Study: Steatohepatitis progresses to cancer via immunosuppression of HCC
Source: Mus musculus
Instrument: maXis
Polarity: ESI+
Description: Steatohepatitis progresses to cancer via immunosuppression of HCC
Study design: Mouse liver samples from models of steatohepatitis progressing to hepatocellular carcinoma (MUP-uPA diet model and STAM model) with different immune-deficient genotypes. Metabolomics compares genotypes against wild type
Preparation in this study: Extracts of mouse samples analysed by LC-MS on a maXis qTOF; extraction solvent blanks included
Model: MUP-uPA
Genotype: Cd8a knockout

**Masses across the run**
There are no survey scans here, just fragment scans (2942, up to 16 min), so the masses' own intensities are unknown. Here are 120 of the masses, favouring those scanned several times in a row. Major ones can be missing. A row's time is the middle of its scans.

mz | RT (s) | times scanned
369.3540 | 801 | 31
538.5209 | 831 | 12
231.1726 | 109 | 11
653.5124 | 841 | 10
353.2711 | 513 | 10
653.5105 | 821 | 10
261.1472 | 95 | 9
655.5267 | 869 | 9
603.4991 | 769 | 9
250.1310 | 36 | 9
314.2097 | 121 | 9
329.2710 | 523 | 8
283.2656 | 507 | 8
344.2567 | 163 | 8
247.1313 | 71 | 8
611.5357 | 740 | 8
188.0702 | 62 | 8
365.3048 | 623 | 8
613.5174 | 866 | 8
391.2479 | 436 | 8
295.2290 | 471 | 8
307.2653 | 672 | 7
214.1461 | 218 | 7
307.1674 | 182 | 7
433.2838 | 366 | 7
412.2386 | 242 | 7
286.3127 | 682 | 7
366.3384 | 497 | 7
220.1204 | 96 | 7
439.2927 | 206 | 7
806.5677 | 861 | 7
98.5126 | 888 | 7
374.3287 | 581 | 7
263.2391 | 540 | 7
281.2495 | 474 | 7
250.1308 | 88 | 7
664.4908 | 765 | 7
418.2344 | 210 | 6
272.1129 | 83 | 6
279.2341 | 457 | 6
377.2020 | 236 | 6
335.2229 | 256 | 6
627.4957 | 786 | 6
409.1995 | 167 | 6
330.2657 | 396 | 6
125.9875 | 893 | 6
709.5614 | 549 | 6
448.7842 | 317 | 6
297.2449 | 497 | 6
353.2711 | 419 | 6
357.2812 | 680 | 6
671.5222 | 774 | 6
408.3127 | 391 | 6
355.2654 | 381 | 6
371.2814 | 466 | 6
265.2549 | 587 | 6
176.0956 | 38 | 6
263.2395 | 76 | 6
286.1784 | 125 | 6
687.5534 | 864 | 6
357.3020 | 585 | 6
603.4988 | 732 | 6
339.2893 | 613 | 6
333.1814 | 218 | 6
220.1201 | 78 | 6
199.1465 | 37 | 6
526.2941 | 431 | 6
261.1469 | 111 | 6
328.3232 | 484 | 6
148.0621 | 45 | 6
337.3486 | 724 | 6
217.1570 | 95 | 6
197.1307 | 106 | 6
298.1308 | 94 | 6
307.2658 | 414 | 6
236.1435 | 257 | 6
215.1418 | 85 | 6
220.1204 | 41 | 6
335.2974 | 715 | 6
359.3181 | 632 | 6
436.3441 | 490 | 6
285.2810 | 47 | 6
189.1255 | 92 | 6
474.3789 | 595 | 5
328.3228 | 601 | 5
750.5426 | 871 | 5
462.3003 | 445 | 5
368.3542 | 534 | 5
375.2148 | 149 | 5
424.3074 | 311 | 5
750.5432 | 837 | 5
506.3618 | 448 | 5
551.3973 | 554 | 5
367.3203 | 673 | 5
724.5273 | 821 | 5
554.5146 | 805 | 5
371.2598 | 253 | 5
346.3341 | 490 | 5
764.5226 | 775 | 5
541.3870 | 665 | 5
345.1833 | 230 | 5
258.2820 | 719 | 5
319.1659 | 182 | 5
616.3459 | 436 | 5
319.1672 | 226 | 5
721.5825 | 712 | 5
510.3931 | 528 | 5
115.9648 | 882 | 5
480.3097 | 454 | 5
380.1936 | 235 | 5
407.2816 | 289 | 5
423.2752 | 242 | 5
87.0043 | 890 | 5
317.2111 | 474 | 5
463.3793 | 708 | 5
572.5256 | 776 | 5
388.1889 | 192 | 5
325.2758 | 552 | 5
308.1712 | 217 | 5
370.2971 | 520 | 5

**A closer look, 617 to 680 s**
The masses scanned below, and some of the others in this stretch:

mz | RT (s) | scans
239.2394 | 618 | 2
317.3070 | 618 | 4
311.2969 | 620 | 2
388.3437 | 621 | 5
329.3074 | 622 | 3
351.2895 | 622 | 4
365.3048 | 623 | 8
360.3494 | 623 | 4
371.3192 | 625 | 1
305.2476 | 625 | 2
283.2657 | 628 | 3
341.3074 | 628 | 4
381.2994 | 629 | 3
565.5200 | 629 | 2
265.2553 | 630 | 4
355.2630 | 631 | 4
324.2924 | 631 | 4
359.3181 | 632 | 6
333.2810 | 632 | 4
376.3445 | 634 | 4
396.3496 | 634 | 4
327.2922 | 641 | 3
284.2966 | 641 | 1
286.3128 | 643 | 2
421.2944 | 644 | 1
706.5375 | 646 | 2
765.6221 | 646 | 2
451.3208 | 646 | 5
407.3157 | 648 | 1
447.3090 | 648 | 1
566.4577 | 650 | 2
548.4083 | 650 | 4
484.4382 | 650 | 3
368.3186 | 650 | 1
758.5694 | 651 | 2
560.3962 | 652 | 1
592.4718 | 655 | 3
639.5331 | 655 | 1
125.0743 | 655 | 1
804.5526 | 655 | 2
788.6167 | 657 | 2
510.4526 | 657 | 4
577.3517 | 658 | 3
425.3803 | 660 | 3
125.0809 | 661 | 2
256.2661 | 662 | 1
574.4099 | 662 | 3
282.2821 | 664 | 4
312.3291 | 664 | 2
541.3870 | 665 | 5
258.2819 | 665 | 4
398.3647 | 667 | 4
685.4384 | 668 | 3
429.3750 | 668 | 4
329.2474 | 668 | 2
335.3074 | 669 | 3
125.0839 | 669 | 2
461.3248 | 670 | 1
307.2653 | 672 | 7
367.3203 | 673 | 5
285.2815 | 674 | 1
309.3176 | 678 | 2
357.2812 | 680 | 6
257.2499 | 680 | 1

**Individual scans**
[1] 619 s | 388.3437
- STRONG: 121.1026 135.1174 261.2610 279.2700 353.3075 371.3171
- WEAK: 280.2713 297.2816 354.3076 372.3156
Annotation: Tentatively the lipid MG 19:1 (C22H42O4, [M+NH4]+).
Peak formulas, by exact mass:
- 372.3156: C21H42NO4+ (loss of CH4)
- 371.3171: C22H43O4+ (loss of NH3)
- 353.3075: C22H41O3+ (loss of H2O + NH3)
- 297.2816: C19H37O2+ (loss of C3H9NO2)
- 279.2700: C19H35O+
- 261.2610: C19H33+
- 135.1174: C10H15+
- 121.1026: C9H13+

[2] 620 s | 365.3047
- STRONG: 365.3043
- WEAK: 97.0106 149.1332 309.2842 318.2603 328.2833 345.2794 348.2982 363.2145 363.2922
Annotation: Ion formula C21H42NaO3+; adduct and structure open. Another ion of the same compound would help confirm this.

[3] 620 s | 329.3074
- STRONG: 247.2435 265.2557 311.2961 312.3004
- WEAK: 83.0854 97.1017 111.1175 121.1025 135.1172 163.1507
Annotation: C20H41O3+; most likely C20H40O3 as [M+H]+. No structure assigned. Likely class: Fatty Acyls.
Ranked candidates for C20H40O3 [M+H]+:
- 9% ethyl 12-hydroxyoctadecanoate, CCCCCCC(O)CCCCCCCCCCC(=O)OCC
- 7% ethyl 10-hydroxyoctadecanoate, CCCCCCCCC(O)CCCCCCCCC(=O)OCC
- 6% ethyl 9-hydroxyoctadecanoate, CCCCCCCCCC(O)CCCCCCCC(=O)OCC
- 78% other
Peak formulas, by exact mass:
- 311.2961: C20H39O2+ (loss of H2O)
- 265.2557: C18H33O+
- 247.2435: C18H31+
- 163.1507: C12H19+
- 135.1172: C10H15+
- 121.1025: C9H13+
- 111.1175: C8H15+
- 97.1017: C7H13+
- 83.0854: C6H11+

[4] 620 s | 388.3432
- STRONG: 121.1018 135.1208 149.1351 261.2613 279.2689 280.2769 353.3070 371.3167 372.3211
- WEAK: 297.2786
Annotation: Tentatively the lipid MG 19:1 (C22H42O4, [M+NH4]+).
Peak formulas, by exact mass:
- 371.3167: C22H43O4+ (loss of NH3)
- 353.3070: C22H41O3+ (loss of H2O + NH3)
- 297.2786: C19H37O2+ (loss of C3H9NO2)
- 279.2689: C19H35O+
- 261.2613: C19H33+
- 149.1351: C11H17+
- 121.1018: C9H13+

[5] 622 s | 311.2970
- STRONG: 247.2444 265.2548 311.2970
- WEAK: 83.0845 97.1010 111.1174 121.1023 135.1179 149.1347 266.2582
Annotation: FA 18:1 ethyl ester, C20H38O2, [M+H]+ (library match).
Peak formulas, by exact mass:
- 311.2970: C20H39O2+ (precursor)
- 265.2548: C18H33O+ (loss of C2H6O)
- 247.2444: C18H31+
- 149.1347: C11H17+
- 135.1179: C10H15+
- 121.1023: C9H13+
- 111.1174: C8H15+
- 97.1010: C7H13+
- 83.0845: C6H11+

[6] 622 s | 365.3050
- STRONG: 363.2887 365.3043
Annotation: Ion formula C21H42NaO3+; adduct and structure open. Another ion of the same compound would help confirm this.

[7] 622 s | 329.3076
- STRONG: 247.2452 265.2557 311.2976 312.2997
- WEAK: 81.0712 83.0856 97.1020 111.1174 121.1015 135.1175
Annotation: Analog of Methyl 12-hydroxyoctadecanoate (CCCCCCC(O)CCCCCCCCCCC(=O)OC); mass difference +14.0157, +CH2. Likely C20H40O3, observed as [M+H]+. Suggests one more CH2 (methylated form or homolog). The link is tentative.
Peak formulas, by exact mass:
- 311.2976: C20H39O2+ (loss of H2O)
- 265.2557: C18H33O+
- 247.2452: C18H31+
- 135.1175: C10H15+
- 121.1015: C9H13+
- 111.1174: C8H15+
- 97.1020: C7H13+
- 83.0856: C6H11+
- 81.0712: C6H9+

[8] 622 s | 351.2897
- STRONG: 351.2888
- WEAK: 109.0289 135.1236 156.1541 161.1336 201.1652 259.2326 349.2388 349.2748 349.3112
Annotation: Comes out with scan 3, and together they fit one molecule, C20H40O3, as [M+H]+ there and [M+Na]+ here. That would make the ion C20H40NaO3+.

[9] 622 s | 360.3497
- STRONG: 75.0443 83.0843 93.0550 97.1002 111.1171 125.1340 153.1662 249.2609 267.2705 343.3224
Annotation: C21H46NO3+; most likely C21H42O3 as [M+NH4]+. No structure assigned.
Peak formulas, by exact mass:
- 343.3224: C21H43O3+ (loss of NH3)
- 267.2705: C18H35O+
- 249.2609: C18H33+
- 153.1662: C11H21+
- 125.1340: C9H17+
- 111.1171: C8H15+
- 97.1002: C7H13+
- 93.0550: C3H9O3+
- 83.0843: C6H11+
- 75.0443: C3H7O2+

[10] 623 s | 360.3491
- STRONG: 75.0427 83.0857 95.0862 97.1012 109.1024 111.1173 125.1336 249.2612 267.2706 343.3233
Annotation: C21H46NO3+; most likely C21H42O3 as [M+NH4]+. No structure assigned.
Peak formulas, by exact mass:
- 343.3233: C21H43O3+ (loss of NH3)
- 267.2706: C18H35O+
- 249.2612: C18H33+
- 125.1336: C9H17+
- 111.1173: C8H15+
- 109.1024: C8H13+
- 97.1012: C7H13+
- 95.0862: C7H11+
- 83.0857: C6H11+
- 75.0427: C3H7O2+

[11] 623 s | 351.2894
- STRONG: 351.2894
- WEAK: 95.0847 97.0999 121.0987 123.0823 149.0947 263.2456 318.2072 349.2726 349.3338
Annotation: Appears at about the same time as scan 3, and together they fit one molecule, C20H40O3, as [M+H]+ there and [M+Na]+ here. That would make the ion C20H40NaO3+.

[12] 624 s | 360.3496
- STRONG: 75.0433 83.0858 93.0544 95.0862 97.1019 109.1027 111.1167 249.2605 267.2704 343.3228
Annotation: C21H46NO3+; most likely C21H42O3 as [M+NH4]+. No structure assigned.
Peak formulas, by exact mass:
- 343.3228: C21H43O3+ (loss of NH3)
- 267.2704: C18H35O+
- 249.2605: C18H33+
- 111.1167: C8H15+
- 109.1027: C8H13+
- 97.1019: C7H13+
- 95.0862: C7H11+
- 93.0544: C3H9O3+
- 83.0858: C6H11+
- 75.0433: C3H7O2+

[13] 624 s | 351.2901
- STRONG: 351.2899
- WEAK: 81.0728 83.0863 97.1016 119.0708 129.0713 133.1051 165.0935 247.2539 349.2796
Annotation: Appears at about the same time as scan 3, and the two masses fit one molecule, C20H40O3, as [M+H]+ there and [M+Na]+ here. So this ion is probably C20H40NaO3+.

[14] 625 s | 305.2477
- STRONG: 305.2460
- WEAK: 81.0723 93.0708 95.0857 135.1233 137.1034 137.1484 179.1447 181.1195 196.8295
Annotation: Tentative composition C20H33O2+. This scan alone may not settle the call.

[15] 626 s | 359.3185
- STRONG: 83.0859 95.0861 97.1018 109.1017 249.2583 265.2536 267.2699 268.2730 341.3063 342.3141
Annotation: Likely the lipid MG 18:0 (C21H42O4, [M+H]+).
Peak formulas, by exact mass:
- 341.3063: C21H41O3+ (loss of H2O)
- 267.2699: C18H35O+ (loss of C3H8O3)
- 265.2536: C18H33O+
- 249.2583: C18H33+
- 109.1017: C8H13+
- 97.1018: C7H13+
- 95.0861: C7H11+
- 83.0859: C6H11+

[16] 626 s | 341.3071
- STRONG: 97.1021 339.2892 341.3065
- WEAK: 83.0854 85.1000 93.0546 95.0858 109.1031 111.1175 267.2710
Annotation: Elutes with scan 15, and together they fit one molecule, C21H42O4, as [M+H]+ there and [M+H-H2O]+ here. So this ion is probably C21H41O3+.
Peak formulas, by exact mass:
- 341.3065: C21H41O3+ (precursor)
- 267.2710: C18H35O+ (loss of C3H6O2)
- 111.1175: C8H15+
- 109.1031: C8H13+
- 97.1021: C7H13+
- 95.0858: C7H11+
- 93.0546: C3H9O3+
- 85.1000: C6H13+
- 83.0854: C6H11+

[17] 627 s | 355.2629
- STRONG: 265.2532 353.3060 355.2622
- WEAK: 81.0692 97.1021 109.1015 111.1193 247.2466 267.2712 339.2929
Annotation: Ion formula C22H36NaO2+; adduct and structure open. Another ion of the same compound would help confirm this.
Peak formulas, by exact mass:
- 355.2622: C22H36NaO2+ (precursor)
- 267.2712: C18H35O+ (loss of C4HNaO)
- 111.1193: C8H15+
- 109.1015: C8H13+
- 97.1021: C7H13+

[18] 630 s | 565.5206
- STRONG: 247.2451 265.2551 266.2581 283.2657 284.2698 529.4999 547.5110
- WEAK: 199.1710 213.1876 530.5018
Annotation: Ion formula C36H69O4+; adduct and structure open. Likely class: Fatty Acyls.
Peak formulas, by exact mass:
- 547.5110: C36H67O3+ (loss of H2O)
- 529.4999: C36H65O2+ (loss of 2 H2O)
- 283.2657: C18H35O2+
- 265.2551: C18H33O+
- 247.2451: C18H31+
- 213.1876: C13H25O2+
- 199.1710: C12H23O2+

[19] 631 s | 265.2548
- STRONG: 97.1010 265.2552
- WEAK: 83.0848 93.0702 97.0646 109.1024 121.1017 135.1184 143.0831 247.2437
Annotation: Ion formula C18H33O+; adduct and structure open. Likely class: Fatty Acyls.
Peak formulas, by exact mass:
- 265.2552: C18H33O+ (precursor)
- 247.2437: C18H31+ (loss of H2O)
- 135.1184: C10H15+ (loss of C8H18O)
- 121.1017: C9H13+ (loss of C9H20O)
- 109.1024: C8H13+ (loss of C10H20O)
- 97.1010: C7H13+ (loss of C11H20O)
- 97.0646: C6H9O+ (loss of C12H24)
- 93.0702: C7H9+ (loss of C11H24O)
- 83.0848: C6H11+ (loss of C12H22O)

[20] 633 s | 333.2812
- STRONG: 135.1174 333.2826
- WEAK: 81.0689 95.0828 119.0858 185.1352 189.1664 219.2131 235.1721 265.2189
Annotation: Ion formula C22H37O2+; adduct and structure open.
Peak formulas, by exact mass:
- 333.2826: C22H37O2+ (precursor)
- 265.2189: C17H29O2+ (loss of C5H8)
- 235.1721: C15H23O2+ (loss of C7H14)
- 219.2131: C16H27+ (loss of C6H10O2)
- 189.1664: C14H21+ (loss of C8H16O2)
- 135.1174: C10H15+ (loss of C12H22O2)
- 119.0858: C9H11+
- 81.0689: C6H9+

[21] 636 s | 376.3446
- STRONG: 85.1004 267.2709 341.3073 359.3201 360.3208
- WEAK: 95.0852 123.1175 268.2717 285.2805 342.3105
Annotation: Elutes with scan 15, and the two masses fit one molecule, C21H42O4, as [M+H]+ there and [M+NH4]+ here. Likely the lipid MG 18:0 (C21H42O4, [M+NH4]+).
Peak formulas, by exact mass:
- 359.3201: C21H43O4+ (loss of NH3)
- 341.3073: C21H41O3+ (loss of H2O + NH3)
- 285.2805: C18H37O2+ (loss of C3H9NO2)
- 267.2709: C18H35O+
- 123.1175: C9H15+
- 95.0852: C7H11+
- 85.1004: C6H13+

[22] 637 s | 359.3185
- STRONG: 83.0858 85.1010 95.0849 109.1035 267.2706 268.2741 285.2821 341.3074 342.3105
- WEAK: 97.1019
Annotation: Tentative: MG 18:0 (C21H42O4, [M+H]+). Class: monoacylglycerol.
Peak formulas, by exact mass:
- 341.3074: C21H41O3+ (loss of H2O)
- 285.2821: C18H37O2+ (loss of C3H6O2)
- 267.2706: C18H35O+ (loss of C3H8O3)
- 109.1035: C8H13+
- 97.1019: C7H13+
- 95.0849: C7H11+
- 85.1010: C6H13+
- 83.0858: C6H11+

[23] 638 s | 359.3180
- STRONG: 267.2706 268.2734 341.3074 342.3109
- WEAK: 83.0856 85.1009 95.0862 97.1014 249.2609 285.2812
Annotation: Ion formula C21H43O4+; adduct and structure open. Likely class: Glycerolipids.
Peak formulas, by exact mass:
- 341.3074: C21H41O3+ (loss of H2O)
- 285.2812: C18H37O2+ (loss of C3H6O2)
- 267.2706: C18H35O+ (loss of C3H8O3)
- 249.2609: C18H33+
- 97.1014: C7H13+
- 95.0862: C7H11+
- 85.1009: C6H13+
- 83.0856: C6H11+

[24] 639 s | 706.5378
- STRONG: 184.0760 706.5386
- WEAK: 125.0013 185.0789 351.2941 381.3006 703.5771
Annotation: Level 3: PC 30:0 | C38H76NO8P | [M+H]+.
Peak formulas, by exact mass:
- 706.5386: C38H77NO8P+ (precursor)
- 381.3006: C23H41O4+
- 125.0013: C2H6O4P+

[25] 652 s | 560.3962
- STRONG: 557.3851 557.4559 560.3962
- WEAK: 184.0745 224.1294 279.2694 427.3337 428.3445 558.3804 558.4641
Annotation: Unassigned.

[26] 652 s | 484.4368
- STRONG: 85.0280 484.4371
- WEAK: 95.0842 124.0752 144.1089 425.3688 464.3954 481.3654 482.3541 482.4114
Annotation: Tentative composition C29H58NO4+. Likely class: Fatty Acyls.
Peak formulas, by exact mass:
- 484.4371: C29H58NO4+ (precursor)
- 425.3688: C26H49O4+ (loss of C3H9N)
- 124.0752: C7H10NO+
- 95.0842: C7H11+
- 85.0280: C4H5O2+

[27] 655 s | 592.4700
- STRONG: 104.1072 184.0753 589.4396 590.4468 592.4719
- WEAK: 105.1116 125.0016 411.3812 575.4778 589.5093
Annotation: Tentatively the lipid LPC O-24:1 (C32H66NO6P, [M+H]+).

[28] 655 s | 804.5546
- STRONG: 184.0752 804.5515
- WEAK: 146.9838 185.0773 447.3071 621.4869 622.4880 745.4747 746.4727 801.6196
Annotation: Ion formula C44H80NNaO8P+; adduct and structure open. Likely class: Glycerophospholipids.
Peak formulas, by exact mass:
- 804.5515: C44H80NNaO8P+ (precursor)
- 745.4747: C41H71NaO8P+ (loss of C3H9N)

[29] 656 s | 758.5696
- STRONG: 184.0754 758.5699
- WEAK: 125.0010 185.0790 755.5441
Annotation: phosphatidylcholine; PC 34:2; C42H80NO8P; [M+H]+. Only the total of carbons and double bonds is known.

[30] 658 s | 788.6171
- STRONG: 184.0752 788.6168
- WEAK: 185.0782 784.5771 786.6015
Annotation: [M+H]+ of PC 36:1, C44H86NO8P (rule-based lipid annotation). Sum composition; the individual chains are not resolved.

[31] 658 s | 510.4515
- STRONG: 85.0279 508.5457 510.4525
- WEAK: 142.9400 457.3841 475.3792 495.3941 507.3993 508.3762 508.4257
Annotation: Not annotated.

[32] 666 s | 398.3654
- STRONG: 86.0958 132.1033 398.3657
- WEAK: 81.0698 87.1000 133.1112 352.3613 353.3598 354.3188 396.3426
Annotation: C24H48NO3+; most likely C24H47NO3 as [M+H]+. No structure assigned. Likely class: Carboxylic acids and derivatives.
Ranked candidates for C24H47NO3 [M+H]+:
- 35% 4-methyl-2-(octadecanoylamino)pentanoic acid, CCCCCCCCCCCCCCCCCC(=O)NC(CC(C)C)C(=O)O
- 5% 3-methyl-2-(octadecanoylamino)pentanoic acid, CCCCCCCCCCCCCCCCCC(=O)NC(C(=O)O)C(C)CC
- 60% other
Peak formulas, by exact mass:
- 398.3657: C24H48NO3+ (precursor)
- 352.3613: C23H46NO+ (loss of CH2O2)
- 132.1033: C6H14NO2+
- 86.0958: C5H12N+
- 81.0698: C6H9+

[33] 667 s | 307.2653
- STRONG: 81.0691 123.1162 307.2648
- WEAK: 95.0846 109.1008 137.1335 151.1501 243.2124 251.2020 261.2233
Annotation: C20H34O2, [M+H]+: FA 18:3 ethyl ester or an isomer (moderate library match).
Peak formulas, by exact mass:
- 307.2648: C20H35O2+ (precursor)
- 261.2233: C18H29O+ (loss of C2H6O)
- 251.2020: C16H27O2+ (loss of C4H8)
- 243.2124: C18H27+
- 151.1501: C11H19+ (loss of C9H16O2)
- 137.1335: C10H17+ (loss of C10H18O2)
- 123.1162: C9H15+ (loss of C11H20O2)
- 109.1008: C8H13+ (loss of C12H22O2)
- 95.0846: C7H11+
- 81.0691: C6H9+

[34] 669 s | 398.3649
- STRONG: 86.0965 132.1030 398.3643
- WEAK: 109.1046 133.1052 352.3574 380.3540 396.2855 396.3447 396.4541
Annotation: C24H47NO3, [M+H]+: CCCCCCCCCCCCCCCCCC(=O)NC(CC(C)C)C(=O)O or an isomer (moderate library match). Branching and double-bond position are not determined by this spectrum.
Peak formulas, by exact mass:
- 398.3643: C24H48NO3+ (precursor)
- 132.1030: C6H14NO2+
- 86.0965: C5H12N+

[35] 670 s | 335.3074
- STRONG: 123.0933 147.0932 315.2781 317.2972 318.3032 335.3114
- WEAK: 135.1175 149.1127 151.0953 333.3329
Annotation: Tentative composition C21H39N2O+.
Ranked candidates for C21H38N2O [M+H]+:
- 20% 1-(1H-imidazol-2-yl)-2-tetradecylcyclobutan-1-ol, CCCCCCCCCCCCCCC1CCC1(O)c1ncc[nH]1
- 9% 1-(1H-imidazol-5-yl)-2-tetradecylcyclobutan-1-ol, CCCCCCCCCCCCCCC1CCC1(O)c1cnc[nH]1
- 71% other
Peak formulas, by exact mass:
- 335.3114: C21H39N2O+ (precursor)
- 317.2972: C21H37N2+ (loss of H2O)
- 147.0932: C9H11N2+
- 135.1175: C10H15+
- 123.0933: C7H11N2+

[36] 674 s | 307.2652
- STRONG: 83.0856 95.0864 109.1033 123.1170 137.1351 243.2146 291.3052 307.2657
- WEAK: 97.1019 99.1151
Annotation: Ion formula C20H35O2+; adduct and structure open. Likely class: Fatty Acyls.
Peak formulas, by exact mass:
- 307.2657: C20H35O2+ (precursor)
- 243.2146: C18H27+
- 137.1351: C10H17+ (loss of C10H18O2)
- 123.1170: C9H15+ (loss of C11H20O2)
- 109.1033: C8H13+ (loss of C12H22O2)
- 97.1019: C7H13+
- 95.0864: C7H11+
- 83.0856: C6H11+

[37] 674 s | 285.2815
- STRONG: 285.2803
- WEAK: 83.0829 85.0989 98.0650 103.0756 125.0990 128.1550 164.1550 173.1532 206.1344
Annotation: Tentative composition C18H37O2+. This scan alone may not settle the call.

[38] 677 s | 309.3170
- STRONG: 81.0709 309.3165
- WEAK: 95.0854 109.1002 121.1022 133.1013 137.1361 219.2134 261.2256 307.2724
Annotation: Tentative composition C21H41O+. Another ion of the same compound would help confirm this.

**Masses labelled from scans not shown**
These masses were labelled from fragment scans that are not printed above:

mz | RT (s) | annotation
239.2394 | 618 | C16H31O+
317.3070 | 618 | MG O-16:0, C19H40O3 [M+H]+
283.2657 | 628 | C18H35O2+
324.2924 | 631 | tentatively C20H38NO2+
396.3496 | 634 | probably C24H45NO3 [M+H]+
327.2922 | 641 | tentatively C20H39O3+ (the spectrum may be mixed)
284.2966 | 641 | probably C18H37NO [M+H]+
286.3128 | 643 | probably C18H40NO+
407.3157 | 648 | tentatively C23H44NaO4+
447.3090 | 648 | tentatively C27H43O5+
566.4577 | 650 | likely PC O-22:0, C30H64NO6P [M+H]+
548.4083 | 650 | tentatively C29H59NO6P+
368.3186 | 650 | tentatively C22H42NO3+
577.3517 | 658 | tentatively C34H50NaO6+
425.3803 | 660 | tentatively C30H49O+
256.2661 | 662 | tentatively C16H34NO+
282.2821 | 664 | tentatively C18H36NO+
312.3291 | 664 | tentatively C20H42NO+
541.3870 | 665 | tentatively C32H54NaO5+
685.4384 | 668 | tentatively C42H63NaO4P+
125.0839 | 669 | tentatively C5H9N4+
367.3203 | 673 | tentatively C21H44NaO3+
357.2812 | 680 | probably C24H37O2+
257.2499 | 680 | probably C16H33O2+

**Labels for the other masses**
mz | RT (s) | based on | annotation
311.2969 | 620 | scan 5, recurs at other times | putatively FA 18:1 ethyl ester, C20H38O2 [M+H]+ (perhaps background, or a peak's tail)
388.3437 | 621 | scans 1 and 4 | tentatively MG 19:1, C22H42O4 [M+NH4]+
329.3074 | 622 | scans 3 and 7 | probably C20H40O3 [M+H]+
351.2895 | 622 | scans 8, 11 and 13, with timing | probably [M+Na]+ of the molecule that gives 329.3074 (C20H40O3)
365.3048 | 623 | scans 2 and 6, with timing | probably [M+Na]+ of the molecule that gives 360.3494 (C21H42O3)
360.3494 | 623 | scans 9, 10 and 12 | probably C21H42O3 [M+NH4]+
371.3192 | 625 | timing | probably [M+H]+ of the molecule that gives 388.3437 (tentatively MG 19:1)
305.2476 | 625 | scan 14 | tentatively C20H33O2+
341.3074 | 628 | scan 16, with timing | probably [M+H-H2O]+ of the molecule that gives 359.3181 (likely MG 18:0)
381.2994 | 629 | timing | probably [M+Na]+ of the molecule that gives 359.3181 (likely MG 18:0)
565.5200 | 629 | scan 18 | C36H69O4+
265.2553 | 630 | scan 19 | C18H33O+
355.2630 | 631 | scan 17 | probably C22H36NaO2+
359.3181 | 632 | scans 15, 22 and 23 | likely MG 18:0, C21H42O4 [M+H]+
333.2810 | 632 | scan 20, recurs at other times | C22H37O2+ (perhaps background, or a peak's tail)
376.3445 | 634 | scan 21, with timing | probably [M+NH4]+ of the molecule that gives 359.3181 (likely MG 18:0)
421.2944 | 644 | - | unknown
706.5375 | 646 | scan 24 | PC 30:0, C38H76NO8P [M+H]+
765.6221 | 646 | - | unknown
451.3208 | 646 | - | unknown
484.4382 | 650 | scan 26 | tentatively C29H58NO4+
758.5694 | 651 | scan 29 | PC 34:2, C42H80NO8P [M+H]+
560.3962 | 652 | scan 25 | unknown
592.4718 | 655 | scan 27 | tentatively LPC O-24:1, C32H66NO6P [M+H]+
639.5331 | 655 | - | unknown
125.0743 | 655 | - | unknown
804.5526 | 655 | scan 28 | C44H80NNaO8P+
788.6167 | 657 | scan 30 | PC 36:1, C44H86NO8P [M+H]+
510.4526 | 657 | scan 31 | unknown
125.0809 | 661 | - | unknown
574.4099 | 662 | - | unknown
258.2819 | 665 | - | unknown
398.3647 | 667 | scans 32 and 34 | tentatively CCCCCCCCCCCCCCCCCC(=O)NC(CC(C)C)C(=O)O or an isomer, C24H47NO3 [M+H]+
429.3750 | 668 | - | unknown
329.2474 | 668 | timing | probably [M+Na]+ of the molecule that gives 307.2653 (tentatively FA 18:3 ethyl ester or an isomer)
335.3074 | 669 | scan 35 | tentatively C21H39N2O+
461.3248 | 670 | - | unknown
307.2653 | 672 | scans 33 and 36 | tentatively FA 18:3 ethyl ester or an isomer, C20H34O2 [M+H]+
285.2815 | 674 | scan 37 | tentatively C18H37O2+
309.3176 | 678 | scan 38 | tentatively C21H41O+

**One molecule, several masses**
- At 621 s, 2 masses probably come from one molecule, tentatively MG 19:1 (C22H42O4): 388.3437 [M+NH4]+ and 371.3192 [M+H]+.
- At 622 s, 2 masses probably come from one molecule, C20H40O3: 329.3074 [M+H]+ and 351.2895 [M+Na]+.
- At 623 s, 2 masses probably come from one molecule, C21H42O3: 360.3494 [M+NH4]+ and 365.3048 [M+Na]+.
- At 632 s, 4 masses probably come from one molecule, likely MG 18:0 (C21H42O4): 359.3181 [M+H]+, 381.2994 [M+Na]+, 376.3445 [M+NH4]+ and 341.3074 [M+H-H2O]+.
- At 672 s, 2 masses probably come from one molecule, tentatively FA 18:3 ethyl ester or an isomer (C20H34O2): 307.2653 [M+H]+ and 329.2474 [M+Na]+.